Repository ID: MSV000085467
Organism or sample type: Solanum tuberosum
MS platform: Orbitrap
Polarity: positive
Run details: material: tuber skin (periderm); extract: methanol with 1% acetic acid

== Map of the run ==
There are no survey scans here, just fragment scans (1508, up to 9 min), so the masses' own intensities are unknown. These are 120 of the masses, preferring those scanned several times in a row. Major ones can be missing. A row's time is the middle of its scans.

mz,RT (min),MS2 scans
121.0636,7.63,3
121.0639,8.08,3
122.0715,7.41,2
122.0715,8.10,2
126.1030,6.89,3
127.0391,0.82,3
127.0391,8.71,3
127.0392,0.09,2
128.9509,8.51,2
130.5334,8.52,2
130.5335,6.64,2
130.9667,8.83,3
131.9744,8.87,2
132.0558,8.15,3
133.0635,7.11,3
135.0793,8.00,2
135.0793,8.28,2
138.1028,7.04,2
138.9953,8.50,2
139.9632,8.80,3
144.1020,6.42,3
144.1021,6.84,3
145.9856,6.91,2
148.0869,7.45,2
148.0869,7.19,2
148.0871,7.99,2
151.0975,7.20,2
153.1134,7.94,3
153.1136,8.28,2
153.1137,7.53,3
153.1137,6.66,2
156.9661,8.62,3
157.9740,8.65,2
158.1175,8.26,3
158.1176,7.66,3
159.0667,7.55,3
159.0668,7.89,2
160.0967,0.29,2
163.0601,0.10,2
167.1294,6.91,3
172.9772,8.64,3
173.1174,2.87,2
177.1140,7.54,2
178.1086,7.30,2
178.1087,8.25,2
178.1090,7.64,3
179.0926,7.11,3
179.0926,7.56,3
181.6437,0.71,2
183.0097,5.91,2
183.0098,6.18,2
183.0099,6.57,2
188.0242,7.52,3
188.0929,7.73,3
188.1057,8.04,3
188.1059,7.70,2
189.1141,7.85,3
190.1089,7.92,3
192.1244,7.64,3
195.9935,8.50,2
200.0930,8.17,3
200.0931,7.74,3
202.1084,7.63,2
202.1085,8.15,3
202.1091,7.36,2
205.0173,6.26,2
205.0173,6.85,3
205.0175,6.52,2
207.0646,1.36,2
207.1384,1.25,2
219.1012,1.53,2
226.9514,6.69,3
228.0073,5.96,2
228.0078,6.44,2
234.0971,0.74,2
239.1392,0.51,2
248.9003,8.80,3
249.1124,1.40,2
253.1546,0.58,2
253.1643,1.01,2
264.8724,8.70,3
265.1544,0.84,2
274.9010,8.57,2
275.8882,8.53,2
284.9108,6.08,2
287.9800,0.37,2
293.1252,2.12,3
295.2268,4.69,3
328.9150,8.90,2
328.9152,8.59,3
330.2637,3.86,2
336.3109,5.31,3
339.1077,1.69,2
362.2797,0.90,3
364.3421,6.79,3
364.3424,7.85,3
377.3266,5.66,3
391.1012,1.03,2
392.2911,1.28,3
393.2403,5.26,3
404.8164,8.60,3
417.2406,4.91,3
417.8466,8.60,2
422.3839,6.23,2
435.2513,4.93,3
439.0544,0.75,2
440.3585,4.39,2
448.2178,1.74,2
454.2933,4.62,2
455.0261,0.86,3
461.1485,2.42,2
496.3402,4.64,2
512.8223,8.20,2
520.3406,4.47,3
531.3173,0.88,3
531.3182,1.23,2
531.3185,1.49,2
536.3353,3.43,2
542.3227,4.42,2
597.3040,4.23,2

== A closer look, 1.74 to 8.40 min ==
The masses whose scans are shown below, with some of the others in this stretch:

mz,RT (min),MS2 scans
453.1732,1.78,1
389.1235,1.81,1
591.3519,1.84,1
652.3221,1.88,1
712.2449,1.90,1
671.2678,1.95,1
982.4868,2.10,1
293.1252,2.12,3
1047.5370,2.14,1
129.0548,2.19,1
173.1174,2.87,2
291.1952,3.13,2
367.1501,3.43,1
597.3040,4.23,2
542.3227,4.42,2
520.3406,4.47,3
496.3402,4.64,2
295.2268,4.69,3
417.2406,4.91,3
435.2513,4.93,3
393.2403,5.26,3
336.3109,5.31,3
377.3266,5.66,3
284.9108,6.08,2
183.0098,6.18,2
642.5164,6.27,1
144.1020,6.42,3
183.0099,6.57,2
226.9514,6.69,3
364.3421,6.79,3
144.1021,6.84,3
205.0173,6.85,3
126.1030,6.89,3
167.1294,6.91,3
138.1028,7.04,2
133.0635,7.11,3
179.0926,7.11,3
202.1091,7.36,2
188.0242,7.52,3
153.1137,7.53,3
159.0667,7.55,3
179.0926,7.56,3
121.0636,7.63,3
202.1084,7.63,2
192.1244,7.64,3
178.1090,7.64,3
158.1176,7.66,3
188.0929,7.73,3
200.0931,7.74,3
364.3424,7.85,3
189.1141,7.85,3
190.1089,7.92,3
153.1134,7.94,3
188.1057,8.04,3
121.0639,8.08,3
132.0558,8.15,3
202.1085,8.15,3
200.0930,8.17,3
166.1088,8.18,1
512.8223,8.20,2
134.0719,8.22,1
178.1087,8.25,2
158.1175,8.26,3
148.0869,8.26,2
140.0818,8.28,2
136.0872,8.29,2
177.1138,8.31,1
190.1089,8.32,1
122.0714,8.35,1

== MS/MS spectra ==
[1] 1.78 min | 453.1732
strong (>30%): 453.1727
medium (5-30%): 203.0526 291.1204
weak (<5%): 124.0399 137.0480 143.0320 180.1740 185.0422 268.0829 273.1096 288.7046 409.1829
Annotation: C20H30NaO10+; most likely C20H30O10 as [M+Na]+. No structure assigned. Estimated probability 0.95.
Assigned peaks:
m/z 453.1727 precursor
m/z 409.1829 C19H30NaO8+ (CO2 lost)
m/z 291.1204 C14H20NaO5+ (C6H10O5 lost)
m/z 273.1096 C14H18NaO4+ (C6H12O6 lost)
m/z 203.0526 C6H12NaO6+
m/z 185.0422 C6H10NaO5+
m/z 143.0320 C4H8NaO4+

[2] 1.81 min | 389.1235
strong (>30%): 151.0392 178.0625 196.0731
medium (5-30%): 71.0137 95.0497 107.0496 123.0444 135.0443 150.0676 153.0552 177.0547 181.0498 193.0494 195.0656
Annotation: C20H21O8+; most likely C20H20O8 as [M+H]+. No structure assigned. Estimated probability 0.83.
Structure candidates for C20H20O8 [M+H]+, most likely first:
COc1cc(C2Oc3cc(C=CC=O)cc(OC)c3OC2CO)cc(O)c1O (27%)
something else (73%)
Assigned peaks:
m/z 196.0731 C10H12O4+•
m/z 195.0656 C10H11O4+ (C10H10O4 lost)
m/z 193.0494 C10H9O4+ (C10H12O4 lost)
m/z 181.0498 C9H9O4+
m/z 178.0625 C10H10O3+•
m/z 177.0547 C10H9O3+
m/z 153.0552 C8H9O3+
m/z 151.0392 C8H7O3+
m/z 150.0676 C9H10O2+•
m/z 135.0443 C8H7O2+
m/z 123.0444 C7H7O2+
m/z 107.0496 C7H7O+
m/z 95.0497 C6H7O+
m/z 71.0137 C3H3O2+

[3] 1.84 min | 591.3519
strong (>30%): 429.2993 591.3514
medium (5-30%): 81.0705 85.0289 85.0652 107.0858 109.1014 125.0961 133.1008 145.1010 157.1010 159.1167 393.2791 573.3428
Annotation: The ion is C33H51O9+. Estimated probability 0.99.
Assigned peaks:
m/z 591.3514 precursor
m/z 573.3428 C33H49O8+ (H2O lost)
m/z 429.2993 C27H41O4+ (C6H10O5 lost)
m/z 393.2791 C27H37O2+ (C6H14O7 lost)
m/z 159.1167 C12H15+
m/z 157.1010 C12H13+
m/z 145.1010 C11H13+
m/z 133.1008 C10H13+
m/z 125.0961 C8H13O+
m/z 109.1014 C8H13+
m/z 107.0858 C8H11+
m/z 85.0652 C5H9O+
m/z 85.0289 C4H5O2+
m/z 81.0705 C6H9+

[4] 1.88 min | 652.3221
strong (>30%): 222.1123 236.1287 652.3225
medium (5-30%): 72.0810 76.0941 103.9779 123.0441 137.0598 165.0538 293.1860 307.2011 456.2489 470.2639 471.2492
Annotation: C35H46N3O9+; most likely C35H45N3O9 as [M+H]+. No structure assigned. Estimated probability 0.92. Likely class: Phenols.
Structure candidates for C35H45N3O9 [M+H]+, most likely first:
COc1cc(CCC(=O)NCCCCN(CCCNC(=O)CCc2ccc(O)c(O)c2)C(=O)CCc2ccc(O)c(O)c2)ccc1O (in silico) (5%)
O=C(CCc1ccc(O)c(O)c1)NCCCCN(CCCNC(=O)CCc1ccc(O)c(O)c1)C(=O)CCCc1ccc(O)c(O)c1 (in silico) (4%)
COc1cc(CCC(=O)N(CCCCNC(=O)CCc2ccc(O)c(O)c2)CCCNC(=O)CCc2ccc(O)c(O)c2)ccc1O (in silico) (3%)
COc1cc(CCC(=O)NCCCN(CCCCNC(=O)CCc2ccc(O)c(O)c2)C(=O)CCc2ccc(O)c(O)c2)ccc1O (in silico) (3%)
something else (85%)
Assigned peaks:
m/z 652.3225 precursor
m/z 471.2492 C26H35N2O6+ (C9H11NO3 lost)
m/z 470.2639 C26H36N3O5+ (C9H10O4 lost)
m/z 456.2489 C25H34N3O5+ (C10H12O4 lost)
m/z 307.2011 C17H27N2O3+
m/z 293.1860 C16H25N2O3+
m/z 236.1287 C13H18NO3+
m/z 222.1123 C12H16NO3+
m/z 165.0538 C7H7N3O2+•
m/z 137.0598 C8H9O2+
m/z 123.0441 C7H7O2+
m/z 72.0810 C4H10N+

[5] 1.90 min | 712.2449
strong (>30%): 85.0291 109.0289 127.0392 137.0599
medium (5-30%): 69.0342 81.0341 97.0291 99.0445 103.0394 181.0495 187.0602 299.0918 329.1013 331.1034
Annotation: C32H42NO17+; most likely C32H38O17 as [M+NH4]+. No structure assigned. Estimated probability 0.98.
Assigned peaks:
m/z 331.1034 C14H19O9+
m/z 329.1013 C18H17O6+
m/z 299.0918 C17H15O5+
m/z 187.0602 C8H11O5+
m/z 181.0495 C9H9O4+
m/z 137.0599 C8H9O2+
m/z 127.0392 C6H7O3+
m/z 109.0289 C6H5O2+
m/z 103.0394 C4H7O3+
m/z 99.0445 C5H7O2+
m/z 97.0291 C5H5O2+
m/z 85.0291 C4H5O2+
m/z 81.0341 C5H5O+
m/z 69.0342 C4H5O+

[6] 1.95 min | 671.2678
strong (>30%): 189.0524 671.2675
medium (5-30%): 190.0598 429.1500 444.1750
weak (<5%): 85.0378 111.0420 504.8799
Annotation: C33H44NaO13+; most likely C33H44O13 as [M+Na]+. No structure assigned. Estimated probability 0.94.
Assigned peaks:
m/z 671.2675 precursor
m/z 444.1750 C22H29NaO8+•
m/z 429.1500 C21H26NaO8+
m/z 190.0598 C9H11NaO3+•
m/z 189.0524 C9H10NaO3+
m/z 111.0420 C4H8NaO2+

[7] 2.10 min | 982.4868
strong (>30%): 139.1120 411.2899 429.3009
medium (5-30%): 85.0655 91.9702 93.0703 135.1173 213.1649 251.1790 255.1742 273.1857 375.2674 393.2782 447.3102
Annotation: C45H76NO22+; most likely C45H72O22 as [M+NH4]+. No structure assigned. Estimated probability 0.92.
Assigned peaks:
m/z 447.3102 C27H43O5+
m/z 429.3009 C27H41O4+
m/z 411.2899 C27H39O3+
m/z 393.2782 C27H37O2+
m/z 375.2674 C27H35O+
m/z 273.1857 C18H25O2+
m/z 255.1742 C18H23O+
m/z 251.1790 C19H23+
m/z 213.1649 C16H21+
m/z 139.1120 C9H15O+
m/z 135.1173 C10H15+
m/z 93.0703 C7H9+
m/z 85.0655 C5H9O+

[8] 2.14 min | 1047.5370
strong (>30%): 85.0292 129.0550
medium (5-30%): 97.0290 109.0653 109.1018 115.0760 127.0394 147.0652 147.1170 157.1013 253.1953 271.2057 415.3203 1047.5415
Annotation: The ion is C51H83O22+. Estimated probability 1.00. Likely class: Steroids and steroid derivatives.
Assigned peaks:
m/z 1047.5415 precursor
m/z 415.3203 C27H43O3+
m/z 271.2057 C19H27O+
m/z 253.1953 C19H25+
m/z 157.1013 C12H13+
m/z 147.1170 C11H15+
m/z 147.0652 C6H11O4+
m/z 129.0550 C6H9O3+
m/z 127.0394 C6H7O3+
m/z 115.0760 C6H11O2+
m/z 109.1018 C8H13+
m/z 109.0653 C7H9O+
m/z 97.0290 C5H5O2+
m/z 85.0292 C4H5O2+

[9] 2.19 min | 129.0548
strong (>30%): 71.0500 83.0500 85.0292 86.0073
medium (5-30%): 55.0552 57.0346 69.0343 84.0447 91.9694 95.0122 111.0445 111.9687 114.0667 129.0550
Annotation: The ion is C6H9O3+. Estimated probability 1.00.
Assigned peaks:
m/z 129.0550 precursor
m/z 111.0445 C6H7O2+ (H2O lost)
m/z 95.0122 C5H3O2+
m/z 85.0292 C4H5O2+ (C2H4O lost)
m/z 83.0500 C5H7O+ (CH2O2 lost)
m/z 71.0500 C4H7O+ (C2H2O2 lost)
m/z 69.0343 C4H5O+ (C2H4O2 lost)
m/z 57.0346 C3H5O+ (C3H4O2 lost)
m/z 55.0552 C4H7+ (C2H2O3 lost)

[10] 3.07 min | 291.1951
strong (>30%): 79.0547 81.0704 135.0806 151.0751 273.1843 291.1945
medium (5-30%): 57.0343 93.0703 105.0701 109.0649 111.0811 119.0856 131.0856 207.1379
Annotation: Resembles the [M+H-H2O]+ spectrum of FA 18:3;O (m/z 277.2162); the precursor differs by +O -H2. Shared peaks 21, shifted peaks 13. That gives C18H27O3+. The formula is firmer than the structure.
Assigned peaks:
m/z 291.1945 precursor
m/z 273.1843 C18H25O2+ (H2O lost)
m/z 151.0751 C9H11O2+ (C9H16O lost)
m/z 135.0806 C9H11O+ (C9H16O2 lost)
m/z 131.0856 C10H11+ (C8H16O3 lost)
m/z 119.0856 C9H11+ (C9H16O3 lost)
m/z 111.0811 C7H11O+ (C11H16O2 lost)
m/z 109.0649 C7H9O+ (C11H18O2 lost)
m/z 105.0701 C8H9+ (C10H18O3 lost)
m/z 93.0703 C7H9+ (C11H18O3 lost)
m/z 81.0704 C6H9+
m/z 79.0547 C6H7+

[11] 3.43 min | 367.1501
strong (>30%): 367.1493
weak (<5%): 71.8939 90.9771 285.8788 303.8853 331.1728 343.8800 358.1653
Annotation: Best ion formula, uncertain: C17H23N2O7+. The call may need more than this one scan.

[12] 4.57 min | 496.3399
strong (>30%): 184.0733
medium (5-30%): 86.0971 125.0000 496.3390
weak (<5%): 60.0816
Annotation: The ion is C24H51NO7P+. Estimated probability 1.00. Likely class: Glycerophospholipids.
Assigned peaks:
m/z 496.3390 precursor
m/z 184.0733 C5H15NO4P+
m/z 125.0000 C2H6O4P+
m/z 86.0971 C5H12N+
m/z 60.0816 C3H10N+

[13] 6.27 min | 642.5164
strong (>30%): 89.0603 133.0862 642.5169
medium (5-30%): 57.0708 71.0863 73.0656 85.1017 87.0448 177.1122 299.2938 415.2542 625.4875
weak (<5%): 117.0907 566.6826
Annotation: Level 3: related to the [M+NH4]+ ion of Polidocanol, CCCCCCCCCCCCOCCOCCOCCOCCOCCOCCOCCOCCOCCO, with +C3H6 (+42.0470 Da). (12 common, 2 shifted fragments) Likely C33H68O10, observed as [M+NH4]+. Reads as C3H6 more (longer chain). The link is tentative.
Assigned peaks:
m/z 642.5169 precursor
m/z 625.4875 C33H69O10+ (NH3 lost)
m/z 415.2542 C18H39O10+
m/z 299.2938 C19H39O2+
m/z 177.1122 C8H17O4+
m/z 133.0862 C6H13O3+
m/z 117.0907 C6H13O2+
m/z 89.0603 C4H9O2+
m/z 87.0448 C4H7O2+
m/z 85.1017 C6H13+
m/z 73.0656 C4H9O+
m/z 71.0863 C5H11+
m/z 57.0708 C4H9+

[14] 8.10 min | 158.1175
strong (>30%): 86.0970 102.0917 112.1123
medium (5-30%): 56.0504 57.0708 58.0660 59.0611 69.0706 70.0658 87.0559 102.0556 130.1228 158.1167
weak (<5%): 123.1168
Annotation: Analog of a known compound (CCC(=O)NC(C(=O)O)C(C)C); mass difference -15.9949, -O. (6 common, 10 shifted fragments) Ion C8H16NO2+, neutral C8H15NO2. Treat the relationship as a lead only.
Assigned peaks:
m/z 158.1167 precursor
m/z 130.1228 C7H16NO+ (CO lost)
m/z 112.1123 C7H14N+ (CH2O2 lost)
m/z 102.0917 C5H12NO+ (C3H4O lost)
m/z 102.0556 C4H8NO2+ (C4H8 lost)
m/z 86.0970 C5H12N+ (C3H4O2 lost)
m/z 70.0658 C4H8N+ (C4H8O2 lost)
m/z 69.0706 C5H9+ (C3H7NO2 lost)
m/z 58.0660 C3H8N+ (C5H8O2 lost)
m/z 57.0708 C4H9+ (C4H7NO2 lost)
m/z 56.0504 C3H6N+ (C5H10O2 lost)

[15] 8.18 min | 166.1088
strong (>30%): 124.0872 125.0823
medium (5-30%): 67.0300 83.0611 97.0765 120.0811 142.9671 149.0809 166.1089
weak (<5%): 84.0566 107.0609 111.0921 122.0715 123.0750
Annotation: The ion is C7H12N5+. Estimated probability 1.00.
Assigned peaks:
m/z 166.1089 precursor
m/z 125.0823 C5H9N4+ (C2H3N lost)
m/z 124.0872 C6H10N3+ (CH2N2 lost)
m/z 122.0715 C6H8N3+ (CH4N2 lost)
m/z 111.0921 C6H11N2+ (CHN3 lost)
m/z 97.0765 C5H9N2+ (C2H3N3 lost)
m/z 84.0566 C3H6N3+ (C4H6N2 lost)
m/z 83.0611 C4H7N2+ (C3H5N3 lost)
m/z 67.0300 C3H3N2+ (C4H9N3 lost)

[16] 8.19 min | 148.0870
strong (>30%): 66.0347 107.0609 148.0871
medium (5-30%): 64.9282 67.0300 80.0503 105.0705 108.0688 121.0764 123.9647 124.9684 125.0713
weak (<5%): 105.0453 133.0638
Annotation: The ion is C8H10N3+. Estimated probability 1.00.
Assigned peaks:
m/z 148.0871 precursor
m/z 121.0764 C7H9N2+ (HCN lost)
m/z 107.0609 C6H7N2+ (C2H3N lost)
m/z 105.0453 C6H5N2+ (C2H5N lost)
m/z 80.0503 C5H6N+ (C3H4N2 lost)
m/z 67.0300 C3H3N2+ (C5H7N lost)
m/z 66.0347 C4H4N+ (C4H6N2 lost)

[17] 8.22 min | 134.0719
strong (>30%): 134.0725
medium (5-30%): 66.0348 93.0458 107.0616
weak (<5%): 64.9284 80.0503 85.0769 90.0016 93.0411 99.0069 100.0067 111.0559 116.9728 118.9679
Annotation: The ion is C7H8N3+. Estimated probability 0.98.
Assigned peaks:
m/z 134.0725 precursor
m/z 107.0616 C6H7N2+ (HCN lost)
m/z 93.0458 C5H5N2+ (C2H3N lost)
m/z 80.0503 C5H6N+ (C2H2N2 lost)
m/z 66.0348 C4H4N+ (C3H4N2 lost)

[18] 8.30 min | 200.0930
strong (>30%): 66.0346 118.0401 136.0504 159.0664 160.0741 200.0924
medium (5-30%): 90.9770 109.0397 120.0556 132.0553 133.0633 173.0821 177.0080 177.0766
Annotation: The ion is C10H10N5+. Estimated probability 1.00.
Assigned peaks:
m/z 200.0924 precursor
m/z 173.0821 C9H9N4+ (HCN lost)
m/z 160.0741 C8H8N4+•
m/z 159.0664 C8H7N4+ (C2H3N lost)
m/z 133.0633 C7H7N3+•
m/z 132.0553 C7H6N3+ (C3H4N2 lost)
m/z 120.0556 C6H6N3+ (C4H4N2 lost)
m/z 118.0401 C6H4N3+ (C4H6N2 lost)
m/z 66.0346 C4H4N+ (C6H6N4 lost)

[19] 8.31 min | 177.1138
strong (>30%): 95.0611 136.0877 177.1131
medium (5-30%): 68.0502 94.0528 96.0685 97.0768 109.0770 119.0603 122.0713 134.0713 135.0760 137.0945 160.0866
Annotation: The ion is C9H13N4+. Estimated probability 0.92.
Assigned peaks:
m/z 177.1131 precursor
m/z 160.0866 C9H10N3+ (NH3 lost)
m/z 137.0945 C7H11N3+•
m/z 136.0877 C7H10N3+ (C2H3N lost)
m/z 134.0713 C7H8N3+ (C2H5N lost)
m/z 122.0713 C6H8N3+ (C3H5N lost)
m/z 119.0603 C7H7N2+ (C2H6N2 lost)
m/z 109.0770 C6H9N2+ (C3H4N2 lost)
m/z 97.0768 C5H9N2+ (C4H4N2 lost)
m/z 95.0611 C5H7N2+ (C4H6N2 lost)
m/z 94.0528 C5H6N2+•
m/z 68.0502 C4H6N+ (C5H7N3 lost)

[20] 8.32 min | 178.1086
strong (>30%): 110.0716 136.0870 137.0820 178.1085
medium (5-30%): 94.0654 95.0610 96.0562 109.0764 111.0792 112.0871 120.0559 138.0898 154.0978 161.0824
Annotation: The ion is C8H12N5+. Estimated probability 1.00.
Assigned peaks:
m/z 178.1085 precursor
m/z 161.0824 C8H9N4+ (NH3 lost)
m/z 137.0820 C6H9N4+ (C2H3N lost)
m/z 136.0870 C7H10N3+ (CH2N2 lost)
m/z 120.0559 C6H6N3+ (C2H6N2 lost)
m/z 112.0871 C5H10N3+ (C3H2N2 lost)
m/z 110.0716 C5H8N3+ (C3H4N2 lost)
m/z 109.0764 C6H9N2+ (C2H3N3 lost)
m/z 96.0562 C4H6N3+ (C4H6N2 lost)
m/z 95.0610 C5H7N2+ (C3H5N3 lost)
m/z 94.0654 C6H8N+ (C2H4N4 lost)

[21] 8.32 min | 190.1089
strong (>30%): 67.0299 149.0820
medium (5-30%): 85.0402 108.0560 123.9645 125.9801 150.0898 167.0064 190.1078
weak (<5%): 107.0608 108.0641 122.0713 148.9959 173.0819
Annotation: The ion is C9H12N5+. Estimated probability 0.95.
Assigned peaks:
m/z 190.1078 precursor
m/z 173.0819 C9H9N4+ (NH3 lost)
m/z 149.0820 C7H9N4+ (C2H3N lost)
m/z 108.0560 C5H6N3+ (C4H6N2 lost)
m/z 107.0608 C6H7N2+ (C3H5N3 lost)
m/z 67.0299 C3H3N2+ (C6H9N3 lost)

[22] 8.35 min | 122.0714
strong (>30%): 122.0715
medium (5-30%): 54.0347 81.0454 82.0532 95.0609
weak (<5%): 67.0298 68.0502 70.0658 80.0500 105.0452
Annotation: The ion is C6H8N3+. Estimated probability 1.00.
Assigned peaks:
m/z 122.0715 precursor
m/z 105.0452 C6H5N2+ (NH3 lost)
m/z 95.0609 C5H7N2+ (HCN lost)
m/z 81.0454 C4H5N2+ (C2H3N lost)
m/z 80.0500 C5H6N+ (CH2N2 lost)
m/z 68.0502 C4H6N+ (C2H2N2 lost)
m/z 54.0347 C3H4N+ (C3H4N2 lost)

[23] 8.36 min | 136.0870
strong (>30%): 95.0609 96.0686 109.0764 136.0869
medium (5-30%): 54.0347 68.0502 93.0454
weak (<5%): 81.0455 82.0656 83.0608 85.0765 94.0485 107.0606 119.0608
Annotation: The ion is C7H10N3+. Estimated probability 1.00.
Assigned peaks:
m/z 136.0869 precursor
m/z 119.0608 C7H7N2+ (NH3 lost)
m/z 109.0764 C6H9N2+ (HCN lost)
m/z 107.0606 C6H7N2+ (CH3N lost)
m/z 95.0609 C5H7N2+ (C2H3N lost)
m/z 93.0454 C5H5N2+ (C2H5N lost)
m/z 83.0608 C4H7N2+ (C3H3N lost)
m/z 81.0455 C4H5N2+ (C3H5N lost)
m/z 68.0502 C4H6N+ (C3H4N2 lost)
m/z 54.0347 C3H4N+ (C4H6N2 lost)

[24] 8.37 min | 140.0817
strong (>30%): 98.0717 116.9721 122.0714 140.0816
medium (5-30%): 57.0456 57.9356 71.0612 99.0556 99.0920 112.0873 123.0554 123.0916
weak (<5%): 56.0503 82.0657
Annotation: C6H10N3O+; most likely C6H9N3O as [M+H]+. No structure assigned. Estimated probability 0.97. Likely class: Organonitrogen compounds.
Structure candidates, most likely first:
N-(1-methylpyrazol-4-yl)acetamide, CC(=O)Nc1cnn(C)c1 as [M+H]+ (6%)
N-(3-methyl-1H-imidazol-3-ium-5-yl)acetamide, CC(=O)Nc1c[n+](C)c[nH]1 as [M+H]+ (4%)
something else (90%)
Assigned peaks:
m/z 140.0816 precursor
m/z 123.0554 C6H7N2O+ (NH3 lost)
m/z 122.0714 C6H8N3+ (H2O lost)
m/z 112.0873 C5H10N3+ (CO lost)
m/z 99.0556 C4H7N2O+ (C2H3N lost)
m/z 98.0717 C4H8N3+ (C2H2O lost)
m/z 82.0657 C5H8N+ (CH2N2O lost)
m/z 71.0612 C3H7N2+ (C3H3NO lost)
m/z 57.0456 C2H5N2+ (C4H5NO lost)
m/z 56.0503 C3H6N+ (C3H4N2O lost)

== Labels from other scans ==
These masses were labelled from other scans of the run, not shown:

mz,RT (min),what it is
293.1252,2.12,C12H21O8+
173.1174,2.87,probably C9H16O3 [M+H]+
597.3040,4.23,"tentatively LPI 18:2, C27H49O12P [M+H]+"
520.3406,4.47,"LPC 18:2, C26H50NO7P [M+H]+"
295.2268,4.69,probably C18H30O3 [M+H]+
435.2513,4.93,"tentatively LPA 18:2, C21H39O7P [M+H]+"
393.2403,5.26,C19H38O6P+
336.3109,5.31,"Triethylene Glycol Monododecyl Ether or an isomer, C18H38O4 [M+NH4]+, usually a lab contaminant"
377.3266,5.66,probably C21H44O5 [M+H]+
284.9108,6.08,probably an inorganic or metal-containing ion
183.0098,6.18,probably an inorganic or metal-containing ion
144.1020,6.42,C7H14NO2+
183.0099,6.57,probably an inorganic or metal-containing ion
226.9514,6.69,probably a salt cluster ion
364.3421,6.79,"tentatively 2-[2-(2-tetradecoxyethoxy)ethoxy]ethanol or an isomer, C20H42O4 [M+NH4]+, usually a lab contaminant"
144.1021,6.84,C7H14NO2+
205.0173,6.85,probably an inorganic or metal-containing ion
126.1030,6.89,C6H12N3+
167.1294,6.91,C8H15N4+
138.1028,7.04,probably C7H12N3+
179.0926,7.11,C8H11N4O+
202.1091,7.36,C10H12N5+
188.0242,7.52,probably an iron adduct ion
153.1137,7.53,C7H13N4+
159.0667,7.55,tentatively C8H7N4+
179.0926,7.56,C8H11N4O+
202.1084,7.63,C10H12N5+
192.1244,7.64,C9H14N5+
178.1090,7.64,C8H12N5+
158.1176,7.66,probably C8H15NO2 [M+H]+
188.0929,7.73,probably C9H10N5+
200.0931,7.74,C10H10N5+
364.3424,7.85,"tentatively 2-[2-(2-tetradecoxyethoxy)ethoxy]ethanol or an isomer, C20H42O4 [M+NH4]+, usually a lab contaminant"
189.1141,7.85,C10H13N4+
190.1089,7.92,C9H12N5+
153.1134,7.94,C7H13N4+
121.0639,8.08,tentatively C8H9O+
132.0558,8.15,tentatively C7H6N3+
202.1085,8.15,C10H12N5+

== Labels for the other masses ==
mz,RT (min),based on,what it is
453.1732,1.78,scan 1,probably C20H30O10 [M+Na]+
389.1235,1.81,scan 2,probably C20H20O8 [M+H]+
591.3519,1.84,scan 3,C33H51O9+
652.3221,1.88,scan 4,probably C35H45N3O9 [M+H]+
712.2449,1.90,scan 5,probably C32H38O17 [M+NH4]+
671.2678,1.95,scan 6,probably C33H44O13 [M+Na]+
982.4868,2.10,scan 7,probably C45H72O22 [M+NH4]+
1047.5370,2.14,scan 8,C51H83O22+
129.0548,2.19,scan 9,C6H9O3+
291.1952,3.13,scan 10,C18H27O3+
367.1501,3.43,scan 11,tentatively C17H23N2O7+
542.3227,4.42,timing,probably [M+Na]+ of the molecule that gives 520.3406 (LPC 18:2)
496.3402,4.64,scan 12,C24H51NO7P+
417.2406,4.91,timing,probably [M+H-H2O]+ of the molecule that gives 435.2513 (tentatively LPA 18:2)
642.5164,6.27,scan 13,probably C33H68O10 [M+NH4]+
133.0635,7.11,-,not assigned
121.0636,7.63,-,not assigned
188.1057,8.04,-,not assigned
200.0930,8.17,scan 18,C10H10N5+
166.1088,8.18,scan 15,C7H12N5+
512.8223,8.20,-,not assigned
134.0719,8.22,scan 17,C7H8N3+
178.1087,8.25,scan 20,C8H12N5+
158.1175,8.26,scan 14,C8H16NO2+
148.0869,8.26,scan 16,C8H10N3+
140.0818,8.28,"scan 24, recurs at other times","probably C6H9N3O [M+H]+ (perhaps background, or a peak's tail)"
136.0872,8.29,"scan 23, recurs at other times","C7H10N3+ (perhaps background, or a peak's tail)"
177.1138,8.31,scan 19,C9H13N4+
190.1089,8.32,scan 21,C9H12N5+
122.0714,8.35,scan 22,C6H8N3+

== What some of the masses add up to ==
- At 4.47 min, 2 masses probably come from one molecule, LPC 18:2 (C26H50NO7P): 520.3406 [M+H]+ and 542.3227 [M+Na]+.
- At 4.93 min, 2 masses probably come from one molecule, tentatively LPA 18:2 (C21H39O7P): 435.2513 [M+H]+ and 417.2406 [M+H-H2O]+.